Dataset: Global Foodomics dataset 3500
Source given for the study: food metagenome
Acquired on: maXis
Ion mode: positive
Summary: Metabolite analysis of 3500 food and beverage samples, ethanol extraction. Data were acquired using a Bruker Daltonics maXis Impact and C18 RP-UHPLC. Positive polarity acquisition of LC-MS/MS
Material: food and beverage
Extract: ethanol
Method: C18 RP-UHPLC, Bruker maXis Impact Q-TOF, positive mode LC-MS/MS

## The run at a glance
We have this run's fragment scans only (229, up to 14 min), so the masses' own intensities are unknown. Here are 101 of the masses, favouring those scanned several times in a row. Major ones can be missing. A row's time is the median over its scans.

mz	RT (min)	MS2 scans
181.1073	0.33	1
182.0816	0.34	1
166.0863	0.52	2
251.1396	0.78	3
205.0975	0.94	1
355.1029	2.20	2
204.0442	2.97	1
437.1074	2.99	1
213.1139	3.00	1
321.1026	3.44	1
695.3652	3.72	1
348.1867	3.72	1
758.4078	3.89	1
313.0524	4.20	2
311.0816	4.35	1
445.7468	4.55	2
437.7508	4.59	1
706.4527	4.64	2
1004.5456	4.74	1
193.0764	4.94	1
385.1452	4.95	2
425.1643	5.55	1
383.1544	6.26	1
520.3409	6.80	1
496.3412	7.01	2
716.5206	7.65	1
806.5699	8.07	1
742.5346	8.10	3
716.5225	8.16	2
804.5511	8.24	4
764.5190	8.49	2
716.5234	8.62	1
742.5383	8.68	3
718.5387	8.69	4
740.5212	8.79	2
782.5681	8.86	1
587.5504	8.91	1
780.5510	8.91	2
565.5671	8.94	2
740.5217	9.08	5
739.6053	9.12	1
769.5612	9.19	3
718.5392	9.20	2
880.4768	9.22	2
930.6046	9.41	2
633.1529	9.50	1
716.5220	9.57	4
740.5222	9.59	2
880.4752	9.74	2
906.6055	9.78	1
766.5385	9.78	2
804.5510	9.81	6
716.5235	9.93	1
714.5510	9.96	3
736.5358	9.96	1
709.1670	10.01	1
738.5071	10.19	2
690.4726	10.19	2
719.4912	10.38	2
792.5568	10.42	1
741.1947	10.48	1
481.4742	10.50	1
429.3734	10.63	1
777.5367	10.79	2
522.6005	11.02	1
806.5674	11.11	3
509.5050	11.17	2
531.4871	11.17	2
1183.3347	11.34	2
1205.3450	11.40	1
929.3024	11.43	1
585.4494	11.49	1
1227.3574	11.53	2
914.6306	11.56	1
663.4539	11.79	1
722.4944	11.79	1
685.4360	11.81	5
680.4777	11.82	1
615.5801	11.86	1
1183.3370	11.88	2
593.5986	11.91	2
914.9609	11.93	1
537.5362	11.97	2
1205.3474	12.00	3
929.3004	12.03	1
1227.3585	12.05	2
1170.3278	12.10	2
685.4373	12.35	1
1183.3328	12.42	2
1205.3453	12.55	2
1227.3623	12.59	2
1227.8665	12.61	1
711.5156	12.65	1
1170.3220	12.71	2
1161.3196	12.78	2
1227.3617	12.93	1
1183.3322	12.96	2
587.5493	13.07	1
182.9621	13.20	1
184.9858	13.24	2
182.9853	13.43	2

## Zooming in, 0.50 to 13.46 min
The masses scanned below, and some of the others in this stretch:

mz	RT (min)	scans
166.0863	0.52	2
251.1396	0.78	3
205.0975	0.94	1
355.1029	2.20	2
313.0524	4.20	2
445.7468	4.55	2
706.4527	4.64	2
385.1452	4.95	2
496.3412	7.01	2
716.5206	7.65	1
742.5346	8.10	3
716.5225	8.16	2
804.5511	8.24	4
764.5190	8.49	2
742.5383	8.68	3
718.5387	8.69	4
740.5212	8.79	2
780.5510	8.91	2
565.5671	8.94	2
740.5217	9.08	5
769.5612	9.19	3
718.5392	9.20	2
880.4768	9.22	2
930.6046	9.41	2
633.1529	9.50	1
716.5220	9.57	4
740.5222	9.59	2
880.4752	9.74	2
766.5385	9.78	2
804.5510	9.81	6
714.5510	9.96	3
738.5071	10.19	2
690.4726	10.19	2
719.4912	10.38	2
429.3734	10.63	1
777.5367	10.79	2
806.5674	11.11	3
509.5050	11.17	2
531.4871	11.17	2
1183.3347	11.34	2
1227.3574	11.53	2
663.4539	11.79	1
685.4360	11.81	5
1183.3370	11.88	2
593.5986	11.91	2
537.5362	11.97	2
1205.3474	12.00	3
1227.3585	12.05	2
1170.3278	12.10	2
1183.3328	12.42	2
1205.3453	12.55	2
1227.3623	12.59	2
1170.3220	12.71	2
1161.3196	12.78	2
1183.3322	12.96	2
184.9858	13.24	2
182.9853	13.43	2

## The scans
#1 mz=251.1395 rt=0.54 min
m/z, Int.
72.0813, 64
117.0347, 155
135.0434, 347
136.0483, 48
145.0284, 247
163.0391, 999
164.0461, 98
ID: Likely Caffeoyl putrescin, NCCCCNC(=O)C=Cc1ccc(O)c(O)c1 (C13H18N2O3, [M+H]+).
Fragment ions:
163.0391 = C9H7O3+ caffeoyl acylium
135.0434 = C8H7O2+
72.0813 = C4H10N+
Chance of each structure for C13H18N2O3 [M+H]+:
Caffeoyl putrescin, NCCCCNC(=O)C=Cc1ccc(O)c(O)c1, p=0.88
none of these, p=0.12

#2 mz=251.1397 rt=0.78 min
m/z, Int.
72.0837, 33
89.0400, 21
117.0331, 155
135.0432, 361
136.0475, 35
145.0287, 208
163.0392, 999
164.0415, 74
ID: Likely Caffeoyl putrescin, NCCCCNC(=O)C=Cc1ccc(O)c(O)c1 (C13H18N2O3, [M+H]+). Class: Cinnamic acids and derivatives.
Fragment ions:
163.0392 = C9H7O3+ caffeoyl acylium
135.0432 = C8H7O2+
117.0331 = C8H5O+
Chance of each structure for C13H18N2O3 [M+H]+:
Caffeoyl putrescin, NCCCCNC(=O)C=Cc1ccc(O)c(O)c1, p=0.88
none of these, p=0.12

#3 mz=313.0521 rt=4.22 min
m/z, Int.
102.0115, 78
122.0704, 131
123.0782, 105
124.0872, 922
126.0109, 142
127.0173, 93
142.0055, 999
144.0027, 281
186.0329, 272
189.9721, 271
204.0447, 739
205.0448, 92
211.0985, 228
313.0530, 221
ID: Tentatively Cc1cc(C)nc(NS(=O)(=O)c2ccc(N)c(Cl)c2)n1 (C12H13ClN4O2S, [M+H]+).
Fragment ions:
313.0530 = C12H14ClN4O2S+ (precursor)
211.0985 = C12H11N4+
204.0447 = C11H9ClN2+•
189.9721 = C6H5ClNO2S+
186.0329 = C6H8N3O2S+
142.0055 = C6H5ClNO+
126.0109 = C6H5ClN+
124.0872 = C6H10N3+
123.0782 = C6H9N3+•
122.0704 = C6H8N3+
Chance of each structure for C12H13ClN4O2S [M+H]+:
Cc1cc(C)nc(NS(=O)(=O)c2ccc(N)c(Cl)c2)n1, p=0.65
Cc1cc(C)nc(NS(=O)(=O)c2ccc(N)cc2Cl)n1, p=0.05
none of these, p=0.30

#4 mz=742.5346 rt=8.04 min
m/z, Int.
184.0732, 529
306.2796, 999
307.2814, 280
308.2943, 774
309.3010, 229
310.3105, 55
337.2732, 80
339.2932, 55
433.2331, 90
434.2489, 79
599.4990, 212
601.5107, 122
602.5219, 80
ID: Best ion formula, uncertain: C41H77NO8P+.
Fragment ions:
433.2331 = C21H38O7P+
337.2732 = C21H37O3+
310.3105 = C20H40NO+
308.2943 = C20H38NO+
306.2796 = C20H36NO+
184.0732 = C5H15NO4P+

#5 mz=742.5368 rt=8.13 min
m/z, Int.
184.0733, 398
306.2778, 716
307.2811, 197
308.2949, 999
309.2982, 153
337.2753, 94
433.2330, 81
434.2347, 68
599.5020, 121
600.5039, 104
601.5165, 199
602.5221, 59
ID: Best ion formula, uncertain: C41H77NO8P+.
Fragment ions:
601.5165 = C39H69O4+
599.5020 = C39H67O4+
433.2330 = C21H38O7P+
337.2753 = C21H37O3+
308.2949 = C20H38NO+
306.2778 = C20H36NO+
184.0733 = C5H15NO4P+

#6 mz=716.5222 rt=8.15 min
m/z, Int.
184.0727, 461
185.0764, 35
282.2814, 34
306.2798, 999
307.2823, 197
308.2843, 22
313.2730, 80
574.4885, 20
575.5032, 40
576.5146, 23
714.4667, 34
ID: Ion C39H75NO8P+, likely [M+H]+ of C39H74NO8P; structure open. Class: Glycerophospholipids.
Fragment ions:
575.5032 = C37H67O4+
313.2730 = C19H37O3+
306.2798 = C20H36NO+
184.0727 = C5H15NO4P+

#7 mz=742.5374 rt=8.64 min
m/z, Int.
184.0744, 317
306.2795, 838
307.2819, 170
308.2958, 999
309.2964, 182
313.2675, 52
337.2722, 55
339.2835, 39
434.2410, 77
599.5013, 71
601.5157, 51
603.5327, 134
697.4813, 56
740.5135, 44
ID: Best ion formula, uncertain: C41H77NO8P+.
Fragment ions:
697.4813 = C39H70O8P+
603.5327 = C39H71O4+
599.5013 = C39H67O4+
337.2722 = C21H37O3+
308.2958 = C20H38NO+
306.2795 = C20H36NO+

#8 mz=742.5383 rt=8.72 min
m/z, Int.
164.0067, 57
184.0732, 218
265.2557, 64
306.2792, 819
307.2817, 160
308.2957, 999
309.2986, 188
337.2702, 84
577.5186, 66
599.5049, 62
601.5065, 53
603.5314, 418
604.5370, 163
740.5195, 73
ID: Best ion formula, uncertain: C41H77NO8P+. Class: Glycerophospholipids.
Fragment ions:
599.5049 = C39H67O4+
577.5186 = C37H69O4+
308.2957 = C20H38NO+
306.2792 = C20H36NO+
184.0732 = C5H15NO4P+

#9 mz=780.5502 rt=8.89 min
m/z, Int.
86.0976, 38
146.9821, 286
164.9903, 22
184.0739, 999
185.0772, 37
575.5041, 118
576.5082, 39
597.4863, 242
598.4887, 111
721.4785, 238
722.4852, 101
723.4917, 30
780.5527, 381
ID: Best ion formula, uncertain: C42H80NNaO8P+.
Fragment ions:
780.5527 = C42H80NNaO8P+ (precursor)
722.4852 = C39H72NaO8P+•
721.4785 = C39H71NaO8P+
575.5041 = C37H67O4+
146.9821 = C2H5NaO4P+

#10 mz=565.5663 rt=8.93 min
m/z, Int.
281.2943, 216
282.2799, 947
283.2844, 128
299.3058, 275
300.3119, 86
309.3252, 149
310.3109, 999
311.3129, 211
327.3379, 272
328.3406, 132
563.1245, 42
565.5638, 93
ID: Tentatively N-[2-(hexadecanoylamino)ethyl]octadecanamide, CCCCCCCCCCCCCCCCCC(=O)NCCNC(=O)CCCCCCCCCCCCCCC or a related isomer (C36H72N2O2, [M+H]+).
Fragment ions:
565.5638 = C36H73N2O2+ (precursor)
327.3379 = C20H43N2O+
310.3109 = C20H40NO+
309.3252 = C20H41N2+
299.3058 = C18H39N2O+
282.2799 = C18H36NO+
281.2943 = C18H37N2+
Chance of each structure for C36H72N2O2 [M+H]+:
N-[2-(hexadecanoylamino)ethyl]octadecanamide, CCCCCCCCCCCCCCCCCC(=O)NCCNC(=O)CCCCCCCCCCCCCCC, p=0.43
none of these, p=0.57

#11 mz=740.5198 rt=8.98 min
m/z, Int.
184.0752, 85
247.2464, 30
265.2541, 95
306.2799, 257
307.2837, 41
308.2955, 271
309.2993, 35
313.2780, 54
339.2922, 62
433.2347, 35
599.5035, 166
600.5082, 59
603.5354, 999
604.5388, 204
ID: Best ion formula, uncertain: C41H75NO8P+. This scan alone may not settle the call.
Fragment ions:
603.5354 = C39H71O4+
599.5035 = C39H67O4+
308.2955 = C20H38NO+
306.2799 = C20H36NO+
184.0752 = C12H10NO+

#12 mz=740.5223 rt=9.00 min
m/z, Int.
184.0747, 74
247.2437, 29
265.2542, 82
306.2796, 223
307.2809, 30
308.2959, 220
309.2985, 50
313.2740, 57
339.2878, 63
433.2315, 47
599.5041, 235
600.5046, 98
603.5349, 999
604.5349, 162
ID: Best ion formula, uncertain: C41H75NO8P+. Class: Glycerophospholipids. This scan alone may not settle the call.
Fragment ions:
603.5349 = C39H71O4+
599.5041 = C39H67O4+
339.2878 = C21H39O3+
313.2740 = C19H37O3+
308.2959 = C20H38NO+
306.2796 = C20H36NO+
184.0747 = C12H10NO+

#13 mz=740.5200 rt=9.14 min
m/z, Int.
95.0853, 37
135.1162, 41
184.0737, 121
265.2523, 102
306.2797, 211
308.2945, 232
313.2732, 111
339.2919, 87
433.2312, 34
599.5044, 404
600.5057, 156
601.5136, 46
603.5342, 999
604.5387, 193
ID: Best ion formula, uncertain: C41H75NO8P+. This scan alone may not settle the call.
Fragment ions:
603.5342 = C39H71O4+
599.5044 = C39H67O4+
313.2732 = C19H37O3+
308.2945 = C20H38NO+
306.2797 = C20H36NO+
265.2523 = C18H33O+
184.0737 = C5H15NO4P+
135.1162 = C10H15+

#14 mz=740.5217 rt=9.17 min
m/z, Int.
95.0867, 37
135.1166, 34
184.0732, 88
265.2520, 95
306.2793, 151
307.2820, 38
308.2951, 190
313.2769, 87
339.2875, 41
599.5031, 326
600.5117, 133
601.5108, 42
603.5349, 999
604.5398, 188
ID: Best ion formula, uncertain: C41H75NO8P+. This scan alone may not settle the call.
Fragment ions:
603.5349 = C39H71O4+
600.5117 = C35H71NO4P+
599.5031 = C39H67O4+
308.2951 = C20H38NO+
306.2793 = C20H36NO+
265.2520 = C18H33O+
184.0732 = C5H15NO4P+

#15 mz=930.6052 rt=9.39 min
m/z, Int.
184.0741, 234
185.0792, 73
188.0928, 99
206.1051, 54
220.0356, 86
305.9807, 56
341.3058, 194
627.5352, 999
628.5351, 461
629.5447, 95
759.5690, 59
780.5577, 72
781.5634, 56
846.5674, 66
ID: Ion C49H89NO13P+, likely [M+H]+ of C49H88NO13P; structure open.
Fragment ions:
846.5674 = C48H81NO9P+
759.5690 = C46H80O6P+
627.5352 = C41H71O4+
341.3058 = C21H41O3+
184.0741 = C5H15NO4P+

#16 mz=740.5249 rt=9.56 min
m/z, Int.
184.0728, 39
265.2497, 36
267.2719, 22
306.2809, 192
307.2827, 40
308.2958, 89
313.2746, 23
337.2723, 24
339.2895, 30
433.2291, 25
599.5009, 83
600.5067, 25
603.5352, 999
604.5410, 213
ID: Best ion formula, uncertain: C41H75NO8P+. Class: Glycerophospholipids. This scan alone may not settle the call.
Fragment ions:
603.5352 = C39H71O4+
599.5009 = C39H67O4+
308.2958 = C20H38NO+

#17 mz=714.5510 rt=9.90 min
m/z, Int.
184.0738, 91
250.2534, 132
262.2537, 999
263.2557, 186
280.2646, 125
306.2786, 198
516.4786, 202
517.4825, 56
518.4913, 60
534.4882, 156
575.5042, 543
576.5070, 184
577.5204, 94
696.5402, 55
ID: Tentatively the lipid HexCer 34:2;O3 (C40H75NO9, [M+H]+).
Fragment ions:
696.5402 = C40H74NO8+
577.5204 = C37H69O4+
575.5042 = C37H67O4+
534.4882 = C34H64NO3+
518.4913 = C34H64NO2+
516.4786 = C34H62NO2+
306.2786 = C20H36NO+
280.2646 = C18H34NO+
262.2537 = C18H32N+
250.2534 = C17H32N+

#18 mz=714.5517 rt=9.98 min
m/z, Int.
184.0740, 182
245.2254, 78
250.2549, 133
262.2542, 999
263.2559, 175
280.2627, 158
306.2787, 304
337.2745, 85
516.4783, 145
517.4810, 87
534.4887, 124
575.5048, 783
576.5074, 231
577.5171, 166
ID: Tentatively the lipid HexCer 34:2;O3 (C40H75NO9, [M+H]+).
Fragment ions:
577.5171 = C37H69O4+
575.5048 = C37H67O4+
534.4887 = C34H64NO3+
517.4810 = C31H65O5+
516.4783 = C34H62NO2+
337.2745 = C21H37O3+
306.2787 = C20H36NO+
280.2627 = C18H34NO+
262.2542 = C18H32N+
245.2254 = C18H29+

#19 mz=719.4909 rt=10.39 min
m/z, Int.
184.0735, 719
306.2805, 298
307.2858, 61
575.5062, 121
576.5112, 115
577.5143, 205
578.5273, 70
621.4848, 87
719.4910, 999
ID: Candidate ion formulas, none certain: C37H73N2O7P2+ 0.10. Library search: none.

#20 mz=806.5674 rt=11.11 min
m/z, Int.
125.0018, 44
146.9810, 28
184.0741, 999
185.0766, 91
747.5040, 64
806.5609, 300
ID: Ion C46H81NO8P+, likely [M+H]+ of C46H80NO8P; structure open. This scan alone may not settle the call.
Fragment ions:
806.5609 = C46H81NO8P+ (precursor)
184.0741 = C5H15NO4P+

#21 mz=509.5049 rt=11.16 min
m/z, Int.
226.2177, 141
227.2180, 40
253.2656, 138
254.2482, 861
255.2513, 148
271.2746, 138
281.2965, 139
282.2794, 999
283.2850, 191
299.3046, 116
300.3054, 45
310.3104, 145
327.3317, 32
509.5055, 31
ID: Tentatively N-[2-(tetradecanoylamino)ethyl]hexadecanamide, CCCCCCCCCCCCCCCC(=O)NCCNC(=O)CCCCCCCCCCCCC or a related isomer (C32H64N2O2, [M+H]+).
Fragment ions:
509.5055 = C32H65N2O2+ (precursor)
310.3104 = C20H40NO+
299.3046 = C18H39N2O+
282.2794 = C18H36NO+
281.2965 = C18H37N2+
271.2746 = C16H35N2O+
254.2482 = C16H32NO+

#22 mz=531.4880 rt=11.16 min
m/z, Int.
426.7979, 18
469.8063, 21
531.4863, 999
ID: Comes out with scan 21, and the two masses fit one molecule, C32H64N2O2, as [M+H]+ there and [M+Na]+ here. The ion is then C32H64N2NaO2+.

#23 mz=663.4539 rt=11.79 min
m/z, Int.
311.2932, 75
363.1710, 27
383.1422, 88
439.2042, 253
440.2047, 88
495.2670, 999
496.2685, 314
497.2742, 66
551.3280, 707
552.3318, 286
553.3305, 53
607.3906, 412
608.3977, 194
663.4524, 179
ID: Level 2: Tris(2,4-di-tert-butylphenyl)phosphate | C42H63O4P | [M+H]+ | CC(C)(C)c1ccc(OP(=O)(Oc2ccc(C(C)(C)C)cc2C(C)(C)C)Oc2ccc(C(C)(C)C)cc2C(C)(C)C)c(C(C)(C)C)c1.
Fragment ions:
663.4524 = C42H64O4P+ (precursor)
608.3977 = C38H57O4P+•
607.3906 = C38H56O4P+
551.3280 = C34H48O4P+
495.2670 = C30H40O4P+
439.2042 = C26H32O4P+
383.1422 = C22H24O4P+

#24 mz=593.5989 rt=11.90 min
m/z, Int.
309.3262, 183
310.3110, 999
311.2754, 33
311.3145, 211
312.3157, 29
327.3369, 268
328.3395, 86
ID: [M+H]+ of C38H76N2O2; probably CCCCCCCCCCCCCCCCCC(=O)NCCNC(=O)CCCCCCCCCCCCCCCCC or a near isomer.
Fragment ions:
327.3369 = C20H43N2O+
310.3110 = C20H40NO+
309.3262 = C20H41N2+

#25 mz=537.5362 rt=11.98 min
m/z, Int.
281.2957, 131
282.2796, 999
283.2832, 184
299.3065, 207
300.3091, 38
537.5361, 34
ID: Tentatively N-[2-(hexadecanoylamino)ethyl]hexadecanamide, CCCCCCCCCCCCCCCC(=O)NCCNC(=O)CCCCCCCCCCCCCCC or a related isomer (C34H68N2O2, [M+H]+).
Fragment ions:
537.5361 = C34H69N2O2+ (precursor)
299.3065 = C18H39N2O+
282.2796 = C18H36NO+
281.2957 = C18H37N2+

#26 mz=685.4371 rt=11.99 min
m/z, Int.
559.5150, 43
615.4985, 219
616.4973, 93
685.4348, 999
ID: Elutes with scan 23, and the two masses fit one molecule, C42H63O4P, as [M+H]+ there and [M+Na]+ here. The ion is then C42H63NaO4P+.

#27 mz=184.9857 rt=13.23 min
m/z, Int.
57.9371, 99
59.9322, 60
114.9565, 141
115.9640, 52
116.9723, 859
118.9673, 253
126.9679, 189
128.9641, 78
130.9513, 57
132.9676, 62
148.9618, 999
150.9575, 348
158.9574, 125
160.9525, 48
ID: Likely inorganic or metal-containing ion.

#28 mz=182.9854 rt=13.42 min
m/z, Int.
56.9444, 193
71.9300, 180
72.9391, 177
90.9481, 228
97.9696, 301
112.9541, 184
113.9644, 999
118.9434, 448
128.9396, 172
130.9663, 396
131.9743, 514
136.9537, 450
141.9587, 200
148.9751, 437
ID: Likely inorganic or metal-containing ion.

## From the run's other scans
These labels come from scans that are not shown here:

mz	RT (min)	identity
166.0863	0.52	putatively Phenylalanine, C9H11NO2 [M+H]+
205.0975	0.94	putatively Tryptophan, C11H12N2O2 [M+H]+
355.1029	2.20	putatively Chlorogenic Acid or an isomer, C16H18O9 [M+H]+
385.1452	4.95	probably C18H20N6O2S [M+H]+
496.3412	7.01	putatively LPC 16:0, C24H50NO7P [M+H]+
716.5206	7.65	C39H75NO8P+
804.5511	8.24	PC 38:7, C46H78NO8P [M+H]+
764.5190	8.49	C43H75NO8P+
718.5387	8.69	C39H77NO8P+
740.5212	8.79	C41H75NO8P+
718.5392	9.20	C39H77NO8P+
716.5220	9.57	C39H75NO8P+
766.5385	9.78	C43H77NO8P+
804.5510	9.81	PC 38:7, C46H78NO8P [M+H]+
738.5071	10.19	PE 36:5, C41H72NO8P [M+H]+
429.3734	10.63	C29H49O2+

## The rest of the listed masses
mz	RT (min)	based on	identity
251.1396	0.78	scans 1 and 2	likely Caffeoyl putrescin, C13H18N2O3 [M+H]+
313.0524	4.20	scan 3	tentatively Cc1cc(C)nc(NS(=O)(=O)c2ccc(N)c(Cl)c2)n1, C12H13ClN4O2S [M+H]+, often an added standard
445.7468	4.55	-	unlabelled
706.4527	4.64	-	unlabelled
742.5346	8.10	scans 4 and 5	tentatively C41H77NO8P+
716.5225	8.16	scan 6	probably C39H74NO8P [M+H]+
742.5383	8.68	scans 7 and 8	tentatively C41H77NO8P+
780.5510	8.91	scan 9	tentatively C42H80NNaO8P+
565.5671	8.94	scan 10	tentatively N-[2-(hexadecanoylamino)ethyl]octadecanamide or an isomer, C36H72N2O2 [M+H]+, usually a lab contaminant
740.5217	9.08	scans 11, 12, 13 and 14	tentatively C41H75NO8P+
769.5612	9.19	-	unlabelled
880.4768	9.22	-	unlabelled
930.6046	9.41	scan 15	probably C49H88NO13P [M+H]+
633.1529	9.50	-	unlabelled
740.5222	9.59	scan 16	tentatively C41H75NO8P+
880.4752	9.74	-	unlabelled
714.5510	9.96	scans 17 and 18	tentatively HexCer 34:2;O3, C40H75NO9 [M+H]+
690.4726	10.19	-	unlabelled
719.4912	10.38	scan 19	unlabelled
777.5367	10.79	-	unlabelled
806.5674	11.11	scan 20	probably C46H80NO8P [M+H]+
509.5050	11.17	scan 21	tentatively N-[2-(tetradecanoylamino)ethyl]hexadecanamide or an isomer, C32H64N2O2 [M+H]+, usually a lab contaminant
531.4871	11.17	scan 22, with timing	probably [M+Na]+ of the molecule that gives 509.5050 (C32H64N2O2), usually a lab contaminant
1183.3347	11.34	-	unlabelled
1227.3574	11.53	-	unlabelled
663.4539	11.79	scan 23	putatively Tris(2,4-di-tert-butylphenyl)phosphate, C42H63O4P [M+H]+, usually a lab contaminant
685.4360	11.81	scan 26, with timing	probably [M+Na]+ of the molecule that gives 663.4539 (putatively Tris(2,4-di-tert-butylphenyl)phosphate), usually a lab contaminant
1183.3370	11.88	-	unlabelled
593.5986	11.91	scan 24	likely CCCCCCCCCCCCCCCCCC(=O)NCCNC(=O)CCCCCCCCCCCCCCCCC or an isomer, C38H76N2O2 [M+H]+, usually a lab contaminant
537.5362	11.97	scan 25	tentatively N-[2-(hexadecanoylamino)ethyl]hexadecanamide or an isomer, C34H68N2O2 [M+H]+, usually a lab contaminant
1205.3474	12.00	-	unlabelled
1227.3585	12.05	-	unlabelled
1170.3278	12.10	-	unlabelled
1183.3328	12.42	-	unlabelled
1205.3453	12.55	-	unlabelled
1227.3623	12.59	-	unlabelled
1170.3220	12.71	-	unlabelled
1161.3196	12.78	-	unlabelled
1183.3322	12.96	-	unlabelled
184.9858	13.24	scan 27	probably an inorganic or metal-containing ion
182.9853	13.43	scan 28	probably an inorganic or metal-containing ion

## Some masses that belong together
- At 11.17 min, 2 masses probably come from one molecule, tentatively N-[2-(tetradecanoylamino)ethyl]hexadecanamide or an isomer (C32H64N2O2), usually a lab contaminant: 509.5050 [M+H]+ and 531.4871 [M+Na]+.
- At 11.79 min, 2 masses probably come from one molecule, putatively Tris(2,4-di-tert-butylphenyl)phosphate (C42H63O4P), usually a lab contaminant: 663.4539 [M+H]+ and 685.4360 [M+Na]+.